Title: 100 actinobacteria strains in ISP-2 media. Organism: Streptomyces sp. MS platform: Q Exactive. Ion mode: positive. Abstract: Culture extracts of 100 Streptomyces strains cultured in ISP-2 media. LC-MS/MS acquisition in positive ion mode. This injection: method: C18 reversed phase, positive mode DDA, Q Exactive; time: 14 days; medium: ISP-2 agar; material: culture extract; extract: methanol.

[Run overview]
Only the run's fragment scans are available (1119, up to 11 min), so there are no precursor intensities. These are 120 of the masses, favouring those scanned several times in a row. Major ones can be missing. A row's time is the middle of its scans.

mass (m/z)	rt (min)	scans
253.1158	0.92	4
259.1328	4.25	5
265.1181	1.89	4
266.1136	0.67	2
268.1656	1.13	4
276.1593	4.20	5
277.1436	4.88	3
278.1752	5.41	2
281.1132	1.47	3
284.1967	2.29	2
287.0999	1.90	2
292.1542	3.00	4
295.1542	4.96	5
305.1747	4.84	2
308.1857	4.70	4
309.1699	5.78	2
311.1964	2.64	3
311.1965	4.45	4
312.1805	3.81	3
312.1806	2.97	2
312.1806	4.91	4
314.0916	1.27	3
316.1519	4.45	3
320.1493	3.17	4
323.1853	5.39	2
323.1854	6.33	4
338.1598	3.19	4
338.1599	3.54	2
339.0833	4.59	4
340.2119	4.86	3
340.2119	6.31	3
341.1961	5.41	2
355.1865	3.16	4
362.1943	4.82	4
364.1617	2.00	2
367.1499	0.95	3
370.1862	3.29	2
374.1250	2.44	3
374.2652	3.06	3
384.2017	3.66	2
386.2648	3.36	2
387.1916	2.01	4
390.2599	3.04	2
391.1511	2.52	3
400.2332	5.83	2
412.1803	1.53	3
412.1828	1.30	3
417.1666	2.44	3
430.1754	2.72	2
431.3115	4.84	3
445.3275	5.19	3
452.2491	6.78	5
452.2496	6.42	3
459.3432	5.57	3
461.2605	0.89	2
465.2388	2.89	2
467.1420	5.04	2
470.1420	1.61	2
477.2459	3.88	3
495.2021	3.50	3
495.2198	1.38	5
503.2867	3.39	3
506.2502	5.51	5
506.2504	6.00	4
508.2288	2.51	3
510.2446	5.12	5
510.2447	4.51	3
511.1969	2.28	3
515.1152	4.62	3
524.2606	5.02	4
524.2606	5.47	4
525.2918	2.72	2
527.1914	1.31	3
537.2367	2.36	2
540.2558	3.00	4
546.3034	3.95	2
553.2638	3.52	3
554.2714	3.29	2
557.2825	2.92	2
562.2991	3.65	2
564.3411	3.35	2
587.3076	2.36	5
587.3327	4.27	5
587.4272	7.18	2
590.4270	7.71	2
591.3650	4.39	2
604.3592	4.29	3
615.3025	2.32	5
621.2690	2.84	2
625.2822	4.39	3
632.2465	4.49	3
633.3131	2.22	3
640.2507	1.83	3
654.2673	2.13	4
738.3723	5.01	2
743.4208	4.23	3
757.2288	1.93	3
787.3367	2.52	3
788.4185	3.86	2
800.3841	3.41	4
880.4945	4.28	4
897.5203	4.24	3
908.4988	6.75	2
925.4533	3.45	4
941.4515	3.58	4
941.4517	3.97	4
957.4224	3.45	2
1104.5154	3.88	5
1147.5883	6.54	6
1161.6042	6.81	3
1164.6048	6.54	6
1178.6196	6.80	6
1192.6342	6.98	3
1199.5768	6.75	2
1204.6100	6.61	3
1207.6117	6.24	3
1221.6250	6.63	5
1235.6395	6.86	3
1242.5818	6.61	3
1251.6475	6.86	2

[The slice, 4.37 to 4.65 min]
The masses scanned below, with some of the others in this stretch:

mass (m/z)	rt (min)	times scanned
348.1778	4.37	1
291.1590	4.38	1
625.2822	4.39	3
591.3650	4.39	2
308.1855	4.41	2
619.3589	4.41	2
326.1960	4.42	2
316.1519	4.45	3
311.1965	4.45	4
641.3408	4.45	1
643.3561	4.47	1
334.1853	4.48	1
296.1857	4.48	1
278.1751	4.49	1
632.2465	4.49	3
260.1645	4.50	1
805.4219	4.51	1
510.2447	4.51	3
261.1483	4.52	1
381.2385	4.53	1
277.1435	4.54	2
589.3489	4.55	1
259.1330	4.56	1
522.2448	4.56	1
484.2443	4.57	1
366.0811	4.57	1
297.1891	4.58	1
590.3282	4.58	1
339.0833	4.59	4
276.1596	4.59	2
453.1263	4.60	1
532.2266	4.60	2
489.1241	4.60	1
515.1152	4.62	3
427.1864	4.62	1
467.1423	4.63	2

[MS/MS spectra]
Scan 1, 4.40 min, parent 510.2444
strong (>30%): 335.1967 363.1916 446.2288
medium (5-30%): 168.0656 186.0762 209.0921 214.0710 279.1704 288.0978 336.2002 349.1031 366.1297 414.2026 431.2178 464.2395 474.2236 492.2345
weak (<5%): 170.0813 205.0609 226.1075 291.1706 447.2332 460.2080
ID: Likely formula C24H35N3O9 ([M+H]+, ion C24H36N3O9+). Confidence 0.83. Class: Carboxylic acids and derivatives.
Peak formulas, by exact mass:
- 492.2345 C24H34N3O8+ (H2O lost)
- 474.2236 C24H32N3O7+ (2 H2O lost)
- 464.2395 C23H34N3O7+ (CH2O2 lost)
- 460.2080 C23H30N3O7+
- 446.2288 C23H32N3O6+ (CH2O2 + H2O lost)
- 431.2178 C23H31N2O6+ (CH5NO3 lost)
- 414.2026 C22H28N3O5+
- 366.1297 C16H20N3O7+
- 363.1916 C19H27N2O5+
- 349.1031 C16H17N2O7+
- 335.1967 C18H27N2O4+
- 291.1706 C16H23N2O3+
- 288.0978 C14H14N3O4+
- 279.1704 C15H23N2O3+
- 226.1075 C11H16NO4+
- 214.0710 C9H12NO5+
- 209.0921 C10H13N2O3+
- 205.0609 C10H9N2O3+
- 186.0762 C8H12NO4+
- 170.0813 C8H12NO3+
- 168.0656 C8H10NO3+

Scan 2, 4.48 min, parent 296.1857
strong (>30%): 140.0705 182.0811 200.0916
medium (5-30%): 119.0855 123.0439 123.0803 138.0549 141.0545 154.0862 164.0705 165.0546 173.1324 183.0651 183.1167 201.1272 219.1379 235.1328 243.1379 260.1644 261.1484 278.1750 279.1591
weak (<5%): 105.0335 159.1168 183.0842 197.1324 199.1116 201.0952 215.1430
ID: Composition C16H26NO4+; not identified further. Confidence 1.00.
Peak formulas, by exact mass:
- 279.1591 C16H23O4+ (NH3 lost)
- 278.1750 C16H24NO3+ (H2O lost)
- 261.1484 C16H21O3+ (H2O + NH3 lost)
- 260.1644 C16H22NO2+ (2 H2O lost)
- 243.1379 C16H19O2+ (2 H2O + NH3 lost)
- 235.1328 C14H19O3+ (C2H7NO lost)
- 219.1379 C14H19O2+ (C2H7NO2 lost)
- 215.1430 C15H19O+
- 201.1272 C14H17O+
- 200.0916 C9H14NO4+ (C7H12 lost)
- 199.1116 C14H15O+
- 197.1324 C15H17+
- 183.1167 C14H15+
- 183.0651 C9H11O4+
- 182.0811 C9H12NO3+
- 173.1324 C13H17+
- 165.0546 C9H9O3+
- 164.0705 C9H10NO2+
- 159.1168 C12H15+
- 154.0862 C8H12NO2+
- 141.0545 C7H9O3+
- 140.0705 C7H10NO2+
- 138.0549 C7H8NO2+
- 123.0803 C8H11O+
- 123.0439 C7H7O2+
- 119.0855 C9H11+
- 105.0335 C7H5O+

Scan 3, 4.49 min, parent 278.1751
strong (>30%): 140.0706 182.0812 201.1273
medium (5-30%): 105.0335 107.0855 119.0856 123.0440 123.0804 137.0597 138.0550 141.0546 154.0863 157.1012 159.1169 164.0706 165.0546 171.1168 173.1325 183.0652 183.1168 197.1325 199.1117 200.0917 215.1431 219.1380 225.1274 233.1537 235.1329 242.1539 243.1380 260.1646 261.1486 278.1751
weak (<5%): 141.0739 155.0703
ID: Composition C16H24NO3+; not identified further. Confidence 1.00.
Peak formulas, by exact mass:
- 278.1751 C16H24NO3+ (precursor)
- 261.1486 C16H21O3+ (NH3 lost)
- 260.1646 C16H22NO2+ (H2O lost)
- 243.1380 C16H19O2+ (H2O + NH3 lost)
- 242.1539 C16H20NO+ (2 H2O lost)
- 235.1329 C14H19O3+ (C2H5N lost)
- 233.1537 C15H21O2+ (CH3NO lost)
- 225.1274 C16H17O+ (2 H2O + NH3 lost)
- 219.1380 C14H19O2+ (C2H5NO lost)
- 215.1431 C15H19O+ (CH5NO2 lost)
- 201.1273 C14H17O+ (C2H7NO2 lost)
- 199.1117 C14H15O+
- 197.1325 C15H17+
- 183.1168 C14H15+
- 182.0812 C9H12NO3+ (C7H12 lost)
- 173.1325 C13H17+
- 171.1168 C13H15+
- 165.0546 C9H9O3+
- 164.0706 C9H10NO2+
- 159.1169 C12H15+
- 157.1012 C12H13+
- 155.0703 C8H11O3+
- 154.0863 C8H12NO2+
- 141.0546 C7H9O3+
- 140.0706 C7H10NO2+
- 138.0550 C7H8NO2+
- 137.0597 C8H9O2+
- 123.0804 C8H11O+
- 123.0440 C7H7O2+
- 119.0856 C9H11+
- 107.0855 C8H11+
- 105.0335 C7H5O+

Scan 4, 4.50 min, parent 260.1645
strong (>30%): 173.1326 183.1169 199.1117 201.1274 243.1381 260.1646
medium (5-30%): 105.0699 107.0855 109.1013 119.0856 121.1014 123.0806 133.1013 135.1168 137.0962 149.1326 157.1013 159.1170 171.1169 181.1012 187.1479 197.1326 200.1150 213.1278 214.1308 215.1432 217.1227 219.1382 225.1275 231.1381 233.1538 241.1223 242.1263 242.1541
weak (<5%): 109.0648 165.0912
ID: Composition C16H22NO2+; not identified further. Confidence 0.99.
Peak formulas, by exact mass:
- 260.1646 C16H22NO2+ (precursor)
- 243.1381 C16H19O2+ (NH3 lost)
- 242.1541 C16H20NO+ (H2O lost)
- 233.1538 C15H21O2+ (HCN lost)
- 231.1381 C15H19O2+ (CH3N lost)
- 225.1275 C16H17O+ (H2O + NH3 lost)
- 219.1382 C14H19O2+ (C2H3N lost)
- 217.1227 C14H17O2+ (C2H5N lost)
- 215.1432 C15H19O+ (CH3NO lost)
- 213.1278 C15H17O+ (CH5NO lost)
- 201.1274 C14H17O+ (C2H5NO lost)
- 199.1117 C14H15O+ (C2H7NO lost)
- 197.1326 C15H17+ (CH5NO2 lost)
- 187.1479 C14H19+ (C2H3NO2 lost)
- 183.1169 C14H15+ (C2H7NO2 lost)
- 181.1012 C14H13+
- 173.1326 C13H17+ (C3H5NO2 lost)
- 171.1169 C13H15+ (C3H7NO2 lost)
- 165.0912 C10H13O2+ (C6H9N lost)
- 159.1170 C12H15+
- 157.1013 C12H13+
- 149.1326 C11H17+
- 137.0962 C9H13O+
- 135.1168 C10H15+
- 133.1013 C10H13+
- 123.0806 C8H11O+
- 121.1014 C9H13+
- 119.0856 C9H11+
- 109.1013 C8H13+
- 109.0648 C7H9O+
- 107.0855 C8H11+
- 105.0699 C8H9+

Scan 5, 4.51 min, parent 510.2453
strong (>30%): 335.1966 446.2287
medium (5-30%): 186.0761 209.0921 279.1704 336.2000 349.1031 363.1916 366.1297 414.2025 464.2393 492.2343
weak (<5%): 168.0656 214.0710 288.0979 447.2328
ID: Likely formula C24H35N3O9 ([M+H]+, ion C24H36N3O9+). Confidence 0.84. Class: Carboxylic acids and derivatives.
Peak formulas, by exact mass:
- 492.2343 C24H34N3O8+ (H2O lost)
- 464.2393 C23H34N3O7+ (CH2O2 lost)
- 446.2287 C23H32N3O6+ (CH2O2 + H2O lost)
- 414.2025 C22H28N3O5+
- 366.1297 C16H20N3O7+
- 363.1916 C19H27N2O5+
- 349.1031 C16H17N2O7+
- 335.1966 C18H27N2O4+
- 288.0979 C14H14N3O4+
- 279.1704 C15H23N2O3+
- 214.0710 C9H12NO5+
- 209.0921 C10H13N2O3+
- 186.0761 C8H12NO4+
- 168.0656 C8H10NO3+

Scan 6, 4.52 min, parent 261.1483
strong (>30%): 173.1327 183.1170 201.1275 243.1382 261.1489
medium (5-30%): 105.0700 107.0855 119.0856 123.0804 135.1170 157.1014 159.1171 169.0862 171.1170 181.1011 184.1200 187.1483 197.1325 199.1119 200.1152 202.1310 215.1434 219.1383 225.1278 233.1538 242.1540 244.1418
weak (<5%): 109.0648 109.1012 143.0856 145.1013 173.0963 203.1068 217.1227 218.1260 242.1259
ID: Composition C16H21O3+; not identified further. Confidence 0.99.
Peak formulas, by exact mass:
- 261.1489 C16H21O3+ (precursor)
- 243.1382 C16H19O2+ (H2O lost)
- 233.1538 C15H21O2+ (CO lost)
- 225.1278 C16H17O+ (2 H2O lost)
- 219.1383 C14H19O2+ (C2H2O lost)
- 217.1227 C14H17O2+ (C2H4O lost)
- 215.1434 C15H19O+ (CH2O2 lost)
- 203.1068 C13H15O2+ (C3H6O lost)
- 201.1275 C14H17O+ (C2H4O2 lost)
- 199.1119 C14H15O+ (C2H6O2 lost)
- 197.1325 C15H17+ (CH2O2 + H2O lost)
- 187.1483 C14H19+ (C2H2O3 lost)
- 183.1170 C14H15+ (C2H6O3 lost)
- 181.1011 C14H13+
- 173.1327 C13H17+ (C3H4O3 lost)
- 173.0963 C12H13O+ (C4H8O2 lost)
- 171.1170 C13H15+ (C3H6O3 lost)
- 169.0862 C9H13O3+ (C7H8 lost)
- 159.1171 C12H15+
- 157.1014 C12H13+
- 145.1013 C11H13+
- 143.0856 C11H11+
- 135.1170 C10H15+
- 123.0804 C8H11O+
- 119.0856 C9H11+
- 109.1012 C8H13+
- 109.0648 C7H9O+
- 107.0855 C8H11+
- 105.0700 C8H9+

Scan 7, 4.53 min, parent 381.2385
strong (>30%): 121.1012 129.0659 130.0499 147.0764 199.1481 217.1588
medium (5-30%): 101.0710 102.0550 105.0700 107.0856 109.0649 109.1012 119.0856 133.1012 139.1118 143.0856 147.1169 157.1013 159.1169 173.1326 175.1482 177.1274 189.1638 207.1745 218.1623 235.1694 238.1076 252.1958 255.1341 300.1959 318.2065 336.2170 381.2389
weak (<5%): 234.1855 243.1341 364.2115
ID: Likely formula C20H32N2O5 ([M+H]+, ion C20H33N2O5+). Confidence 0.71.
Peak formulas, by exact mass:
- 381.2389 C20H33N2O5+ (precursor)
- 364.2115 C20H30NO5+ (NH3 lost)
- 336.2170 C19H30NO4+ (CH3NO lost)
- 318.2065 C19H28NO3+ (CH5NO2 lost)
- 300.1959 C19H26NO2+
- 255.1341 C12H19N2O4+
- 252.1958 C15H26NO2+
- 243.1341 C11H19N2O4+
- 238.1076 C12H16NO4+
- 235.1694 C15H23O2+
- 234.1855 C15H24NO+
- 217.1588 C15H21O+
- 207.1745 C14H23O+
- 199.1481 C15H19+
- 189.1638 C14H21+
- 177.1274 C12H17O+
- 175.1482 C13H19+
- 173.1326 C13H17+
- 159.1169 C12H15+
- 157.1013 C12H13+
- 147.1169 C11H15+
- 147.0764 C5H11N2O3+
- 143.0856 C11H11+
- 139.1118 C9H15O+
- 133.1012 C10H13+
- 130.0499 C5H8NO3+
- 129.0659 C5H9N2O2+
- 121.1012 C9H13+
- 119.0856 C9H11+
- 109.1012 C8H13+
- 109.0649 C7H9O+
- 107.0856 C8H11+
- 105.0700 C8H9+
- 102.0550 C4H8NO2+
- 101.0710 C4H9N2O+

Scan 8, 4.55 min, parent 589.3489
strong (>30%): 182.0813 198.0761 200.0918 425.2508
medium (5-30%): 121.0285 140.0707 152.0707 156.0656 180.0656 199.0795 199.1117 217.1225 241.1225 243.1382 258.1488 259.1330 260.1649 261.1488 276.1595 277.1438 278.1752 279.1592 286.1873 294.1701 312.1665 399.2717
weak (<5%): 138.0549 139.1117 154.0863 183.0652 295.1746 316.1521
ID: Ion formula probably C32H49N2O8+. Confidence 0.52.
Peak formulas, by exact mass:
- 399.2717 C17H39N2O8+
- 312.1665 C12H26NO8+
- 294.1701 C16H24NO4+
- 279.1592 C16H23O4+
- 278.1752 C16H24NO3+
- 277.1438 C16H21O4+
- 276.1595 C16H22NO3+
- 261.1488 C16H21O3+
- 260.1649 C16H22NO2+
- 259.1330 C16H19O3+
- 258.1488 C16H20NO2+
- 243.1382 C16H19O2+
- 241.1225 C16H17O2+
- 217.1225 C14H17O2+
- 200.0918 C9H14NO4+
- 199.1117 C14H15O+
- 198.0761 C9H12NO4+
- 183.0652 C9H11O4+
- 182.0813 C9H12NO3+
- 180.0656 C9H10NO3+
- 156.0656 C7H10NO3+
- 154.0863 C8H12NO2+
- 152.0707 C8H10NO2+
- 140.0707 C7H10NO2+
- 139.1117 C9H15O+
- 138.0549 C7H8NO2+
- 121.0285 C7H5O2+

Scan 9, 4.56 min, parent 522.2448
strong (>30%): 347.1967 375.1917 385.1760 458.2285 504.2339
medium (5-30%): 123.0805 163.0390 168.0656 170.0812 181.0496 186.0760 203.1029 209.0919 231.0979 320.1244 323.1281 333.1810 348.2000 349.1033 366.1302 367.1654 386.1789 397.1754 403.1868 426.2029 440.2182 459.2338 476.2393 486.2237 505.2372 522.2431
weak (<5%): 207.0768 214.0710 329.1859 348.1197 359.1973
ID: Ion formula probably C25H36N3O9+. Confidence 0.59.
Possible structures for C25H35N3O9 [M+H]+ (probability):
- CC(C)CC1C(=O)NC(C(=O)NC(CCC(=O)O)C(=O)O)Cc2ccc(cc2)OCCCC1C(=O)NO: 0.15
- other: 0.85
Peak formulas, by exact mass:
- 522.2431 C25H36N3O9+ (precursor)
- 504.2339 C25H34N3O8+ (H2O lost)
- 486.2237 C25H32N3O7+ (2 H2O lost)
- 476.2393 C24H34N3O7+ (CH2O2 lost)
- 458.2285 C24H32N3O6+ (CH2O2 + H2O lost)
- 440.2182 C24H30N3O5+
- 426.2029 C23H28N3O5+
- 403.1868 C21H27N2O6+
- 397.1754 C22H25N2O5+
- 385.1760 C21H25N2O5+
- 375.1917 C20H27N2O5+
- 366.1302 C16H20N3O7+
- 359.1973 C20H27N2O4+
- 349.1033 C16H17N2O7+
- 348.1197 C16H18N3O6+
- 347.1967 C19H27N2O4+
- 333.1810 C18H25N2O4+
- 329.1859 C19H25N2O3+
- 320.1244 C15H18N3O5+
- 231.0979 C9H15N2O5+
- 214.0710 C9H12NO5+
- 209.0919 C10H13N2O3+
- 207.0768 C10H11N2O3+
- 203.1029 C8H15N2O4+
- 186.0760 C8H12NO4+
- 181.0496 C9H9O4+
- 170.0812 C8H12NO3+
- 168.0656 C8H10NO3+
- 163.0390 C9H7O3+
- 123.0805 C8H11O+

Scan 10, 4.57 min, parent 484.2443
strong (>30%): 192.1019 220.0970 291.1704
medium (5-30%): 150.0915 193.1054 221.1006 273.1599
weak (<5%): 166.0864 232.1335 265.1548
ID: Likely formula C26H33N3O6 ([M+H]+, ion C26H34N3O6+). Confidence 0.99.
Peak formulas, by exact mass:
- 291.1704 C16H23N2O3+
- 273.1599 C16H21N2O2+
- 265.1548 C14H21N2O3+
- 232.1335 C14H18NO2+
- 220.0970 C12H14NO3+
- 192.1019 C11H14NO2+
- 166.0864 C9H12NO2+
- 150.0915 C9H12NO+

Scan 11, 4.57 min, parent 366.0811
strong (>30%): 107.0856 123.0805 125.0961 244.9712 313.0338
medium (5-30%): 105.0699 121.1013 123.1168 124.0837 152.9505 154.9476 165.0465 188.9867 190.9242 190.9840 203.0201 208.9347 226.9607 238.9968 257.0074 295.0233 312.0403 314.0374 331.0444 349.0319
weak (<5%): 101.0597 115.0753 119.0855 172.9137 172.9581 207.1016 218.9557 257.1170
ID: Neutral losses: H2O + NH3 to 331.0444. By mass alone: 125.0961 C8H13O+, 123.1168 C9H15+, 121.1013 C9H13+, 107.0856 C8H11+, 105.0699 C8H9+.

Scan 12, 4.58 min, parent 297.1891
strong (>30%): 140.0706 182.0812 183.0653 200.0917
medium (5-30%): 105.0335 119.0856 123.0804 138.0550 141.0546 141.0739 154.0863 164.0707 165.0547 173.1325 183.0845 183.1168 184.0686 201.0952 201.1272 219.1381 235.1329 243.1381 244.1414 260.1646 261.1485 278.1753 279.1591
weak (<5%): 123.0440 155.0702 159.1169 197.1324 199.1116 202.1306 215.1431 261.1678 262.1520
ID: By mass alone: 119.0856 C9H11+. Ranked ion formulas (unconfirmed): C12H26N4NaO3+, score 0.12.

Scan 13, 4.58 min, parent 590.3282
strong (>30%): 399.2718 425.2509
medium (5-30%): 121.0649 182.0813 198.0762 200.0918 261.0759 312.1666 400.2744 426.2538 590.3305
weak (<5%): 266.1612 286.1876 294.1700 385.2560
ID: Ion formula probably C28H44N7O7+. Confidence 0.57.
Peak formulas, by exact mass:
- 590.3305 C28H44N7O7+ (precursor)
- 425.2509 C19H33N6O5+
- 399.2718 C18H35N6O4+
- 385.2560 C17H33N6O4+
- 312.1666 C13H22N5O4+
- 286.1876 C12H24N5O3+
- 200.0918 C9H14NO4+
- 198.0762 C9H12NO4+
- 182.0813 C9H12NO3+
- 121.0649 C8H9O+

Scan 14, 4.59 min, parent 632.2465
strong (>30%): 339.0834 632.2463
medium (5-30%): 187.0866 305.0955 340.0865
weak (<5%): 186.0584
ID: Ranked ion formulas (unconfirmed): C31H42N3O7S2+, score 0.23.

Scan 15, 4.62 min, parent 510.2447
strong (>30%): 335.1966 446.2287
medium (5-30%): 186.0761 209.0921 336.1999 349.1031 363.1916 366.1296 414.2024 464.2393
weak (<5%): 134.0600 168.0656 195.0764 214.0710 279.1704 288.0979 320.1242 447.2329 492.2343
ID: Likely formula C24H35N3O9 ([M+H]+, ion C24H36N3O9+). Confidence 0.84. Class: Carboxylic acids and derivatives.
Peak formulas, by exact mass:
- 492.2343 C24H34N3O8+ (H2O lost)
- 464.2393 C23H34N3O7+ (CH2O2 lost)
- 446.2287 C23H32N3O6+ (CH2O2 + H2O lost)
- 414.2024 C22H28N3O5+
- 366.1296 C16H20N3O7+
- 363.1916 C19H27N2O5+
- 349.1031 C16H17N2O7+
- 335.1966 C18H27N2O4+
- 320.1242 C15H18N3O5+
- 288.0979 C14H14N3O4+
- 279.1704 C15H23N2O3+
- 214.0710 C9H12NO5+
- 209.0921 C10H13N2O3+
- 195.0764 C9H11N2O3+
- 186.0761 C8H12NO4+
- 168.0656 C8H10NO3+
- 134.0600 C8H8NO+

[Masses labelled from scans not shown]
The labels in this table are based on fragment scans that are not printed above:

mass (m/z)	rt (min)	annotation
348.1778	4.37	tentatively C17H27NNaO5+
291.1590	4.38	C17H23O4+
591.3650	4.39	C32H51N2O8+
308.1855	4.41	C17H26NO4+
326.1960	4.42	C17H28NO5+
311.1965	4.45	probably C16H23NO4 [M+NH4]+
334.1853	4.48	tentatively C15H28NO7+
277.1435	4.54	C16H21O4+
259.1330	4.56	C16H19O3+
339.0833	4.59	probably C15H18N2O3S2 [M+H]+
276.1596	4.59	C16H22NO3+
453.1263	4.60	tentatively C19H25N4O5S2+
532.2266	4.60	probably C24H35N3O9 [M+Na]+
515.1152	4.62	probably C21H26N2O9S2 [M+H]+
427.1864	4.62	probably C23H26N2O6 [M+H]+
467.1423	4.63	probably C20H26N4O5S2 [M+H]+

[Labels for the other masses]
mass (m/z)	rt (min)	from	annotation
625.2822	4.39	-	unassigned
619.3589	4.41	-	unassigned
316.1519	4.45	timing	probably [M+Na]+ of the molecule that gives 311.1965 (C16H23NO4)
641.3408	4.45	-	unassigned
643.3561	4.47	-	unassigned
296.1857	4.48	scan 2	C16H26NO4+
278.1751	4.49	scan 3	C16H24NO3+
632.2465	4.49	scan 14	unassigned
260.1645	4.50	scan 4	C16H22NO2+
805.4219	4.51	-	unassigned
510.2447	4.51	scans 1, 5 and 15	probably C24H35N3O9 [M+H]+
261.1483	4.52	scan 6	C16H21O3+
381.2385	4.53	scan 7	probably C20H32N2O5 [M+H]+
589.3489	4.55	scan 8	tentatively C32H49N2O8+
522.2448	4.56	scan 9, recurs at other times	tentatively C25H36N3O9+ (perhaps background, or a peak's tail)
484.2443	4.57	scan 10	probably C26H33N3O6 [M+H]+
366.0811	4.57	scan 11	unassigned
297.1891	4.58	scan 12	unassigned
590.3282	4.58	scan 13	tentatively C28H44N7O7+
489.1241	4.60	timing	probably [M+Na]+ of the molecule that gives 467.1423 (C20H26N4O5S2)

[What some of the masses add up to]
- At 4.45 min, 2 masses probably come from one molecule, C16H23NO4: 311.1965 [M+NH4]+ and 316.1519 [M+Na]+.
- At 4.63 min, 2 masses probably come from one molecule, C20H26N4O5S2: 467.1423 [M+H]+ and 489.1241 [M+Na]+.